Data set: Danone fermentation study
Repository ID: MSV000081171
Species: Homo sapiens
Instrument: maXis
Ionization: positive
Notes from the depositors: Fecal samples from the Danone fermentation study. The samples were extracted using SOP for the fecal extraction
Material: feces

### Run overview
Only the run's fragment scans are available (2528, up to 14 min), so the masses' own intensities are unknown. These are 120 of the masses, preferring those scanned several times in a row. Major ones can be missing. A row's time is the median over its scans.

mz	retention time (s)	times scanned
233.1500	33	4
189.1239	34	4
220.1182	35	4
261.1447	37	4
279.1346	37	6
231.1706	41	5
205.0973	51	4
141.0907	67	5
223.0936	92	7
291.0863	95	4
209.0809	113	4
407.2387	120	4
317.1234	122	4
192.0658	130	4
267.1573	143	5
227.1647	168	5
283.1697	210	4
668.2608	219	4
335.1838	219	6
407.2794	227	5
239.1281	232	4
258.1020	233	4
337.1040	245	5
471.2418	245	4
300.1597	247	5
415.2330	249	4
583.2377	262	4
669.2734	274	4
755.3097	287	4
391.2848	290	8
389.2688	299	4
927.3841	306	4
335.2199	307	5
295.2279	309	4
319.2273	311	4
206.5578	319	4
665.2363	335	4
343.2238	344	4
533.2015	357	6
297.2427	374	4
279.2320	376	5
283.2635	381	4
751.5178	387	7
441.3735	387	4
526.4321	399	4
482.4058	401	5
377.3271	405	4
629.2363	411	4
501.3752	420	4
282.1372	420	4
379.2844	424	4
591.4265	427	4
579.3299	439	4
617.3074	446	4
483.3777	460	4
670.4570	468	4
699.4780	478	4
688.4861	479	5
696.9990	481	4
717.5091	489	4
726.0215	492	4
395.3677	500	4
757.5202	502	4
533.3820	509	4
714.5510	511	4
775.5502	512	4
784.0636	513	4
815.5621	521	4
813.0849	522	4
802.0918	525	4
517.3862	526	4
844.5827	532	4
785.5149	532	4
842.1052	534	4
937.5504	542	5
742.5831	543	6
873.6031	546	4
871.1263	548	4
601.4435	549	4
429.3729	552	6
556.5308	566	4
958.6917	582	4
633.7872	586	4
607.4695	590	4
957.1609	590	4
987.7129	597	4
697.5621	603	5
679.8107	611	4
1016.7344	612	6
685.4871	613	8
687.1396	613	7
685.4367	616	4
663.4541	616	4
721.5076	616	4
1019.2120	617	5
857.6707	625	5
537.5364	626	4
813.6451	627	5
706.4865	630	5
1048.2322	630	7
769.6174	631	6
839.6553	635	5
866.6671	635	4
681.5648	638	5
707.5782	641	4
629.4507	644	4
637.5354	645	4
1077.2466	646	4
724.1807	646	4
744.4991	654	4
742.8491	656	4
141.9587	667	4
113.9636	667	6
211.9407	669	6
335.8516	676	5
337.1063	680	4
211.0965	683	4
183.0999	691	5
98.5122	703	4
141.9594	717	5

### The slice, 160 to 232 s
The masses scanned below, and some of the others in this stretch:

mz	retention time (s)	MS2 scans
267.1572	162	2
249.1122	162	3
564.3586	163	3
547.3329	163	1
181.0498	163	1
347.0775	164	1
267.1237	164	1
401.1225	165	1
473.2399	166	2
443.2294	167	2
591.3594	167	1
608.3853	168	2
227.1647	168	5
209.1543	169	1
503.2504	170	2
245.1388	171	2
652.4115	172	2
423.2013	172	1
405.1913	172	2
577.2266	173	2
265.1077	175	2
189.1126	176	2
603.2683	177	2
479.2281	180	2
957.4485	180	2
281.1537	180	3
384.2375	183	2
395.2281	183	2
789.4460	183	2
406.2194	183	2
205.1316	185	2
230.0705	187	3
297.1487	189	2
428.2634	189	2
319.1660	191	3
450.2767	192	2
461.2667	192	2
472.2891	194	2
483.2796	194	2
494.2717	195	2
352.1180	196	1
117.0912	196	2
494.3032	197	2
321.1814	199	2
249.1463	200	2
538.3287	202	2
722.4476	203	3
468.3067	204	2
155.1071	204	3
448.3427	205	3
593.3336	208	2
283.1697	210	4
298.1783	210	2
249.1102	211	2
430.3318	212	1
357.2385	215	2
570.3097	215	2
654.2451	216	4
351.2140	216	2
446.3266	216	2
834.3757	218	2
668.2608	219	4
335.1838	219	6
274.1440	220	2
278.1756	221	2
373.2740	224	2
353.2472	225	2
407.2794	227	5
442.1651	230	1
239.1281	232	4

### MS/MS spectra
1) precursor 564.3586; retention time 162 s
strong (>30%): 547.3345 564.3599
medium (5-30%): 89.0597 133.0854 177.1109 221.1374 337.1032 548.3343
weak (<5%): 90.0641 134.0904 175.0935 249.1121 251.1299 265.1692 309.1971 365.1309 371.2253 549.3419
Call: [M+NH4]+ of C24H50O13, probably dodecaethylene glycol, OCCOCCOCCOCCOCCOCCOCCOCCOCCOCCOCCOCCO. (p = 0.82).
Possible structures for C24H50O13 [M+NH4]+ (probability):
- dodecaethylene glycol, OCCOCCOCCOCCOCCOCCOCCOCCOCCOCCOCCOCCO (82%)
- something else (18%)

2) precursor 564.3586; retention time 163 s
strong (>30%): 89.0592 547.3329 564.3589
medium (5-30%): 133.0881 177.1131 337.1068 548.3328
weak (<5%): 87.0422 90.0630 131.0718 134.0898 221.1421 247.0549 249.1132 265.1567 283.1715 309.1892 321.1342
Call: Ion formula C24H54NO13+; adduct and structure open. (p = 1.00)

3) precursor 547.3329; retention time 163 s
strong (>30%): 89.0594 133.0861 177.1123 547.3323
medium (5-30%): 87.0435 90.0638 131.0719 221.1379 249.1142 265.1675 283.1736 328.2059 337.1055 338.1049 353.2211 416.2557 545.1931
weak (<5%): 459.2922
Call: Comes out with scan 1, and the two masses fit one molecule, C24H50O13, as [M+NH4]+ there and [M+H]+ here. [M+H]+ of C24H50O13, probably dodecaethylene glycol, OCCOCCOCCOCCOCCOCCOCCOCCOCCOCCOCCOCCO. A better scan would help confirm this. (p = 0.74).
Possible structures for C24H50O13 [M+H]+ (probability):
- dodecaethylene glycol, OCCOCCOCCOCCOCCOCCOCCOCCOCCOCCOCCOCCO (74%)
- OCCOCCOCCOCCOCCOCCCCOCCOCCOCCOCCOCCOO (9%)
- COC(COCCOCCOCCOCCOCCOCCOCCOCCOCCOCCO)OC (4%)
- something else (13%)

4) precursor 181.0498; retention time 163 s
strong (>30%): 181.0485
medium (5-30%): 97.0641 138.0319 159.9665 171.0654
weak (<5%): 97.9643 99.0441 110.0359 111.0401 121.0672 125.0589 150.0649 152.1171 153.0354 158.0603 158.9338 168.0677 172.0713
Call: Best ion formula, uncertain: C9H9O4+.

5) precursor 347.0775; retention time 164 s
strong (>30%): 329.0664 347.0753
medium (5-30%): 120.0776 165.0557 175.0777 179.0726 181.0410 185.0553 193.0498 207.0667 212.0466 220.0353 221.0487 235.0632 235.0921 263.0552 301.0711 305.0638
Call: Precursor loses H2O to 329.0664, CH2O2 to 301.0711. Best ion formula, uncertain: C17H15O8+. A better scan would help confirm this.

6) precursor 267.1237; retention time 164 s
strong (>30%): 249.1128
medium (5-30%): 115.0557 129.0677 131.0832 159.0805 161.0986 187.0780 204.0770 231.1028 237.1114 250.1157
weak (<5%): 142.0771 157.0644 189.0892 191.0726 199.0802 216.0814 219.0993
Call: Precursor loses H2O to 249.1128. Ion C14H19O5+, likely [M+H]+ of C14H18O5; structure open. A better scan would help confirm this. (p = 0.91)

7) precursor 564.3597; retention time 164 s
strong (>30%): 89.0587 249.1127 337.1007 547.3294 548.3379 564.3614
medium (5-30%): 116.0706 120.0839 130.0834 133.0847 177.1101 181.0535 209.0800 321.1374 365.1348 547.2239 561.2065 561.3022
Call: Best ion formula, uncertain: C24H54NO13+.

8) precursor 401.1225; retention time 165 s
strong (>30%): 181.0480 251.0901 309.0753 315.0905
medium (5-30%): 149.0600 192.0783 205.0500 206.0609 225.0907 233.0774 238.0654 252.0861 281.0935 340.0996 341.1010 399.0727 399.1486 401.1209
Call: Precursor loses C2H4O2 to 341.1010, C6H8O6 to 225.0907. Best ion formula, uncertain: C21H21O8+.

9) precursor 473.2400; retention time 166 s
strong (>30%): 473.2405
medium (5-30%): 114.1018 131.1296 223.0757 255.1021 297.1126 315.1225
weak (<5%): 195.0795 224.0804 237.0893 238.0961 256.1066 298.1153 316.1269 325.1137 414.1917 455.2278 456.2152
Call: Fragments with one fitting formula: 131.1296 C5H15N4+, 114.1018 C5H12N3+. Formula: undetermined. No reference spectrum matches.

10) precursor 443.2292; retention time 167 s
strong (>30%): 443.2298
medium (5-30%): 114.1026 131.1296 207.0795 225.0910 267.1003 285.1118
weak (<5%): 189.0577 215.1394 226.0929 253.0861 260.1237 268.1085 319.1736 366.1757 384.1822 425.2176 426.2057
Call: Precursor loses H2O to 425.2176. Ion C23H31N4O5+, likely [M+H]+ of C23H30N4O5; structure open. A better scan would help confirm this. (p = 0.85)

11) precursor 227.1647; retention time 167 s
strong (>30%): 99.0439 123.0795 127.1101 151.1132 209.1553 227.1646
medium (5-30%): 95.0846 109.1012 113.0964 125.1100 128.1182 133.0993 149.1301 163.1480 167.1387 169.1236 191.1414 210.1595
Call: Precursor loses CH2O2 + H2O to 163.1480. Ion C13H23O3+, likely [M+H]+ of C13H22O3; structure open.

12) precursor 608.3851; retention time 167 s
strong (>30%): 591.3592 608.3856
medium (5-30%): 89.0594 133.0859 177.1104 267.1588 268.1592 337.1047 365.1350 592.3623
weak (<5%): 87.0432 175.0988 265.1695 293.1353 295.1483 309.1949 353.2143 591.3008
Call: Precursor loses NH3 to 591.3592. [M+NH4]+ of C26H54O14; best candidate, uncertain: HO-PEG13-OH, OCCOCCOCCOCCOCCOCCOCCOCCOCCOCCOCCOCCOCCO. (p = 0.69).
Possible structures for C26H54O14 [M+NH4]+ (probability):
- HO-PEG13-OH, OCCOCCOCCOCCOCCOCCOCCOCCOCCOCCOCCOCCOCCO (69%)
- something else (31%)

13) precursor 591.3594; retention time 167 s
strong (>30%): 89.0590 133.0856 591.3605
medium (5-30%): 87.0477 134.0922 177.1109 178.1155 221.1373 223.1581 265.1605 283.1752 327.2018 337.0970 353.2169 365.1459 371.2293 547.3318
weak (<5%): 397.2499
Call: Appears at about the same time as scan 12, and the two masses fit one molecule, C26H54O14, as [M+NH4]+ there and [M+H]+ here. That would make the ion C26H55O14+.

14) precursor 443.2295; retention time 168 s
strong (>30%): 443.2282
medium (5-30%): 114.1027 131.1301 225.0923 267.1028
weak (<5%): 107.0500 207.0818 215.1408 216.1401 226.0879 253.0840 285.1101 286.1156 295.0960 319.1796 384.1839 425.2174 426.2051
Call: Precursor loses H2O to 425.2174. Ion C23H31N4O5+, likely [M+H]+ of C23H30N4O5; structure open. (p = 0.86)

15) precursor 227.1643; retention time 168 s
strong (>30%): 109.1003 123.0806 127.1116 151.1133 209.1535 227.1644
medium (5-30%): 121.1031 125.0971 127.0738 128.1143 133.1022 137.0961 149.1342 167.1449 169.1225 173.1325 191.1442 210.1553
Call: Precursor loses H2O to 209.1535, 2 H2O to 191.1442, 3 H2O to 173.1325. Ion C13H23O3+, likely [M+H]+ of C13H22O3; structure open. A better scan would help confirm this. (p = 0.90)

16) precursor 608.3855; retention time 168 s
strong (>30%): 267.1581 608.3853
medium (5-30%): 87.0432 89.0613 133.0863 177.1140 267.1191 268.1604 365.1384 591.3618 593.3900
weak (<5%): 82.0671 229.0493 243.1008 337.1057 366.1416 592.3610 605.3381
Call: [M+NH4]+ of C26H54O14, probably HO-PEG13-OH, OCCOCCOCCOCCOCCOCCOCCOCCOCCOCCOCCOCCOCCO. (p = 0.85).
Possible structures for C26H54O14 [M+NH4]+ (probability):
- HO-PEG13-OH, OCCOCCOCCOCCOCCOCCOCCOCCOCCOCCOCCOCCOCCO (85%)
- something else (15%)

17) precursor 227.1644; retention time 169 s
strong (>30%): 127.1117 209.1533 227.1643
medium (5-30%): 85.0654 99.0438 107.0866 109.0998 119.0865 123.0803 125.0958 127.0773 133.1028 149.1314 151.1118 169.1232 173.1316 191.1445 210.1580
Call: Precursor loses H2O to 209.1533, 3 H2O to 173.1316. Ion C13H23O3+, likely [M+H]+ of C13H22O3; structure open. (p = 0.89).
Possible structures for C13H22O3 [M+H]+ (probability):
- 6,6-dimethyl-2,5,10-undecanetrione, CC(=O)CCCC(C)(C)C(=O)CCC(C)=O (19%)
- something else (81%)

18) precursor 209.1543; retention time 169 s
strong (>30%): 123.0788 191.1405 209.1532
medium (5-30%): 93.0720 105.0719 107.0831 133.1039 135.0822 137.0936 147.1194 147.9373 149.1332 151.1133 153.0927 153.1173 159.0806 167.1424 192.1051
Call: Appears at about the same time as scan 11, and together they fit one molecule, C13H22O3, as [M+H]+ there and [M+H-H2O]+ here. So this ion is probably C13H21O2+.

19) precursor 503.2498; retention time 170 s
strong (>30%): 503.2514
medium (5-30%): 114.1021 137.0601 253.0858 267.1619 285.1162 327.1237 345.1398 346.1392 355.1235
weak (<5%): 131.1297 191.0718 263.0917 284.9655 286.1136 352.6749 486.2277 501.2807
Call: Best ion formula, uncertain: C25H35N4O7+. A better scan would help confirm this. (p = 0.72)

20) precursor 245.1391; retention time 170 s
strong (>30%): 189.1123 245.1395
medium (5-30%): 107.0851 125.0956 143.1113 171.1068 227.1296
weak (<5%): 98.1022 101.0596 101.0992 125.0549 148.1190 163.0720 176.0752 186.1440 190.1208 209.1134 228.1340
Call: Fragments with one fitting formula: 107.0851 C8H11+. Formula: undetermined. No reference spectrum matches.

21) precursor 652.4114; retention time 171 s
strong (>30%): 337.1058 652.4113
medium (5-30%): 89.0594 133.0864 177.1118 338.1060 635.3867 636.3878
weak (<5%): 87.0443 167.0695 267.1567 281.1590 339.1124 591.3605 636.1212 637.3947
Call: Precursor loses NH3 to 635.3867. Ion formula C28H62NO15+; adduct and structure open.

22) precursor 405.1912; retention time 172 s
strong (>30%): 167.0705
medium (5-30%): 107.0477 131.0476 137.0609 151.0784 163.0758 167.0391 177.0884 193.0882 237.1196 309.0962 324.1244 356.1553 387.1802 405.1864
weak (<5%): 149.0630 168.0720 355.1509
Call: Precursor loses H2O to 387.1802. Ion C22H29O7+, likely [M+H]+ of C22H28O7; structure open. (p = 0.81)

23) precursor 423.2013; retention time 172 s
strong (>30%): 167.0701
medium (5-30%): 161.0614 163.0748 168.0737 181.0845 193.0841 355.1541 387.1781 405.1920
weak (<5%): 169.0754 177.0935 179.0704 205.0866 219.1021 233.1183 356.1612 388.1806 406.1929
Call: Precursor loses H2O to 405.1920. [M+H]+ of C22H30O8; best candidate, uncertain: 5,5'-Dimethoxysecoisolariciresinol, COc1cc(CC(CO)C(CO)Cc2cc(OC)c(O)c(OC)c2)cc(OC)c1O. (p = 0.57).
Possible structures for C22H30O8 [M+H]+ (probability):
- 5,5'-Dimethoxysecoisolariciresinol, COc1cc(CC(CO)C(CO)Cc2cc(OC)c(O)c(OC)c2)cc(OC)c1O (57%)
- something else (43%)

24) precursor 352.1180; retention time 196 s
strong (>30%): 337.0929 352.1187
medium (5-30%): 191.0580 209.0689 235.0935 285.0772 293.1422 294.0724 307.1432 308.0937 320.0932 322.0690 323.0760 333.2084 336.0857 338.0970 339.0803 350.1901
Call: Ion formula C20H18NO5+; adduct and structure open.

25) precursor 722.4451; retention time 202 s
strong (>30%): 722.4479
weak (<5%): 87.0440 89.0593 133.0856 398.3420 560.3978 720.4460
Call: Ion C39H64NO11+, likely [M+H]+ of C39H63NO11; structure open. A better scan would help confirm this. (p = 0.86).
Possible structures for C39H63NO11 [M+H]+ (probability):
- beta2-Solanine, CC1CCC2C(C)C3C(CC4C5CC=C6CC(OC7OC(CO)C(O)C(OC8OC(CO)C(O)C(O)C8O)C7O)CCC6(C)C5CCC43C)N2C1 (16%)
- CC1CCC2C(C)C3C(CC4C5CC=C6CC(OC7OC(CO)C(OC8OC(CO)C(O)C(O)C8O)C(O)C7O)CCC6(C)C5CCC43C)N2C1 (in silico) (4%)
- CC1CCC2C(C)C3C(CC4C5CC=C6CC(OC7OC(COC8OC(CO)C(O)C(O)C8O)C(O)C(O)C7O)CCC6(C)C5CCC43C)N2C1 (3%)
- something else (77%)

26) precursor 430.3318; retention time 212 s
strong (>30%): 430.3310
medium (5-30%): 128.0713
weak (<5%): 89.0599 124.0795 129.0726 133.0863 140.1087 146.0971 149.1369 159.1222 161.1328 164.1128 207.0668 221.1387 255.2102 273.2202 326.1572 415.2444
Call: Ion formula C27H44NO3+; adduct and structure open. (p = 0.95)

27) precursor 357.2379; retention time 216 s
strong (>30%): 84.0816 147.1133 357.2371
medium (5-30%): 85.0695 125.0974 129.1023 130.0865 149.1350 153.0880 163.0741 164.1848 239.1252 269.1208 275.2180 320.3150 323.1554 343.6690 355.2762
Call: Best ion formula, uncertain: C18H33N2O5+.

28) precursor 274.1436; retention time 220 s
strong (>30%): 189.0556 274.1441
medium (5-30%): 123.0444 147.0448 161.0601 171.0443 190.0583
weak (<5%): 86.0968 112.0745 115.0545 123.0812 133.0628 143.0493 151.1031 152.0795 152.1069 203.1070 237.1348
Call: Ion formula C16H20NO3+; adduct and structure open. (p = 1.00)

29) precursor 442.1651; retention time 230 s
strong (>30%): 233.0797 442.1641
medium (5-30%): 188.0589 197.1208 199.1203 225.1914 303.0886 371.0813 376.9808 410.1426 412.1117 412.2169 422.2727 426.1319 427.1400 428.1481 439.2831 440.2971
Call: Formula: undetermined. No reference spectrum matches.

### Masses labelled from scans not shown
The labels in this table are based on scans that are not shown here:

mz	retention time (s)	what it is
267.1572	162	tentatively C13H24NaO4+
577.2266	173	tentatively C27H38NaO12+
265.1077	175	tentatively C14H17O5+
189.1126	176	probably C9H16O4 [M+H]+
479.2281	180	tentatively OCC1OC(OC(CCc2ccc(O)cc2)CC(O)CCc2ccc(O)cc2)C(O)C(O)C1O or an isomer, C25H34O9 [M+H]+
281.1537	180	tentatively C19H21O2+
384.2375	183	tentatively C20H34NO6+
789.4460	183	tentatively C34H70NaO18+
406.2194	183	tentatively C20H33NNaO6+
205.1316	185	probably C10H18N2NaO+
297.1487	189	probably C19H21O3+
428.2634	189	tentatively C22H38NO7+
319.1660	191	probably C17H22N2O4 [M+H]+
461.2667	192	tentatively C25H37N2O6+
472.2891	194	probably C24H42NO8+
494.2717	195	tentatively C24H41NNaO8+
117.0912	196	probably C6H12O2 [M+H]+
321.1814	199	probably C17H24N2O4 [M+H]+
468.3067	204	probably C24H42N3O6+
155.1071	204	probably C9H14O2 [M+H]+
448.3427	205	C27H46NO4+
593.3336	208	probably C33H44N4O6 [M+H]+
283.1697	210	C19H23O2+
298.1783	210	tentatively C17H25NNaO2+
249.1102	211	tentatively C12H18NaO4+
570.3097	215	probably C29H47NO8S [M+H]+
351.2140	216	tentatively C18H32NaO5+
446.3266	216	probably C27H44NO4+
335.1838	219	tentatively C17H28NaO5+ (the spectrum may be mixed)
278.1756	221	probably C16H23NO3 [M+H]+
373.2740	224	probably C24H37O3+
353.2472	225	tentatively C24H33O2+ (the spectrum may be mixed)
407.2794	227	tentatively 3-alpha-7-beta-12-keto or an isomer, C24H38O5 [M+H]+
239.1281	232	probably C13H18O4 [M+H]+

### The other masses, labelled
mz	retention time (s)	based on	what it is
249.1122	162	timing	probably [M+H-H2O]+ of the molecule that gives 267.1237 (C14H18O5)
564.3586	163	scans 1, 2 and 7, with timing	probably [M+NH4]+ of the molecule that gives 547.3329 (likely dodecaethylene glycol), usually a lab contaminant
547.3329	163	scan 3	likely dodecaethylene glycol, C24H50O13 [M+H]+, usually a lab contaminant
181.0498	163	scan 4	tentatively C9H9O4+
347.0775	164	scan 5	tentatively C17H15O8+
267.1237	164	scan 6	probably C14H18O5 [M+H]+
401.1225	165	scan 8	tentatively C21H21O8+
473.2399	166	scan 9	no label
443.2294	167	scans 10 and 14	probably C23H30N4O5 [M+H]+
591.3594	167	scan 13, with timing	probably [M+H]+ of the molecule that gives 608.3853 (likely HO-PEG13-OH), usually a lab contaminant
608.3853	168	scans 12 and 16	likely HO-PEG13-OH, C26H54O14 [M+NH4]+, usually a lab contaminant
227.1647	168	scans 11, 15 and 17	probably C13H22O3 [M+H]+
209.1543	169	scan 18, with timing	probably [M+H-H2O]+ of the molecule that gives 227.1647 (C13H22O3)
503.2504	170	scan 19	tentatively C25H35N4O7+
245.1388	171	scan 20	no label
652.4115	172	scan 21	probably C28H62NO15+, in a PEG-type series, so probably a contaminant
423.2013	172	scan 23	tentatively 5,5'-Dimethoxysecoisolariciresinol, C22H30O8 [M+H]+
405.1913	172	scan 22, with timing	probably [M+H-H2O]+ of the molecule that gives 423.2013 (tentatively 5,5'-Dimethoxysecoisolariciresinol)
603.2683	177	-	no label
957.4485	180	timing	probably [2M+H]+ of the molecule that gives 479.2281 (C25H34O9)
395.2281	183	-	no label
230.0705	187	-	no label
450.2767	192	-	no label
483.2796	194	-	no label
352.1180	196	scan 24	probably C20H18NO5+
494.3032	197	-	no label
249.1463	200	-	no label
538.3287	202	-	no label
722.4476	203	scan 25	probably C39H63NO11 [M+H]+
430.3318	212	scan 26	C27H44NO3+
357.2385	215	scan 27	tentatively C18H33N2O5+
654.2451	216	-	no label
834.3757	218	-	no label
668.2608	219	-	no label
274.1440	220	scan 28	C16H20NO3+
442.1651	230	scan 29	no label

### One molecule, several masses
- At 163 s, 2 masses probably come from one molecule, likely dodecaethylene glycol (C24H50O13), usually a lab contaminant: 547.3329 [M+H]+ and 564.3586 [M+NH4]+.
- At 164 s, 2 masses probably come from one molecule, C14H18O5: 267.1237 [M+H]+ and 249.1122 [M+H-H2O]+.
- At 168 s, 2 masses probably come from one molecule, likely HO-PEG13-OH (C26H54O14), usually a lab contaminant: 608.3853 [M+NH4]+ and 591.3594 [M+H]+.
- At 168 s, 2 masses probably come from one molecule, C13H22O3: 227.1647 [M+H]+ and 209.1543 [M+H-H2O]+.
- At 172 s, 2 masses probably come from one molecule, tentatively 5,5'-Dimethoxysecoisolariciresinol (C22H30O8): 423.2013 [M+H]+ and 405.1913 [M+H-H2O]+.
- At 180 s, 2 masses probably come from one molecule, tentatively OCC1OC(OC(CCc2ccc(O)cc2)CC(O)CCc2ccc(O)cc2)C(O)C(O)C1O or an isomer (C25H34O9): 479.2281 [M+H]+ and 957.4485 [2M+H]+.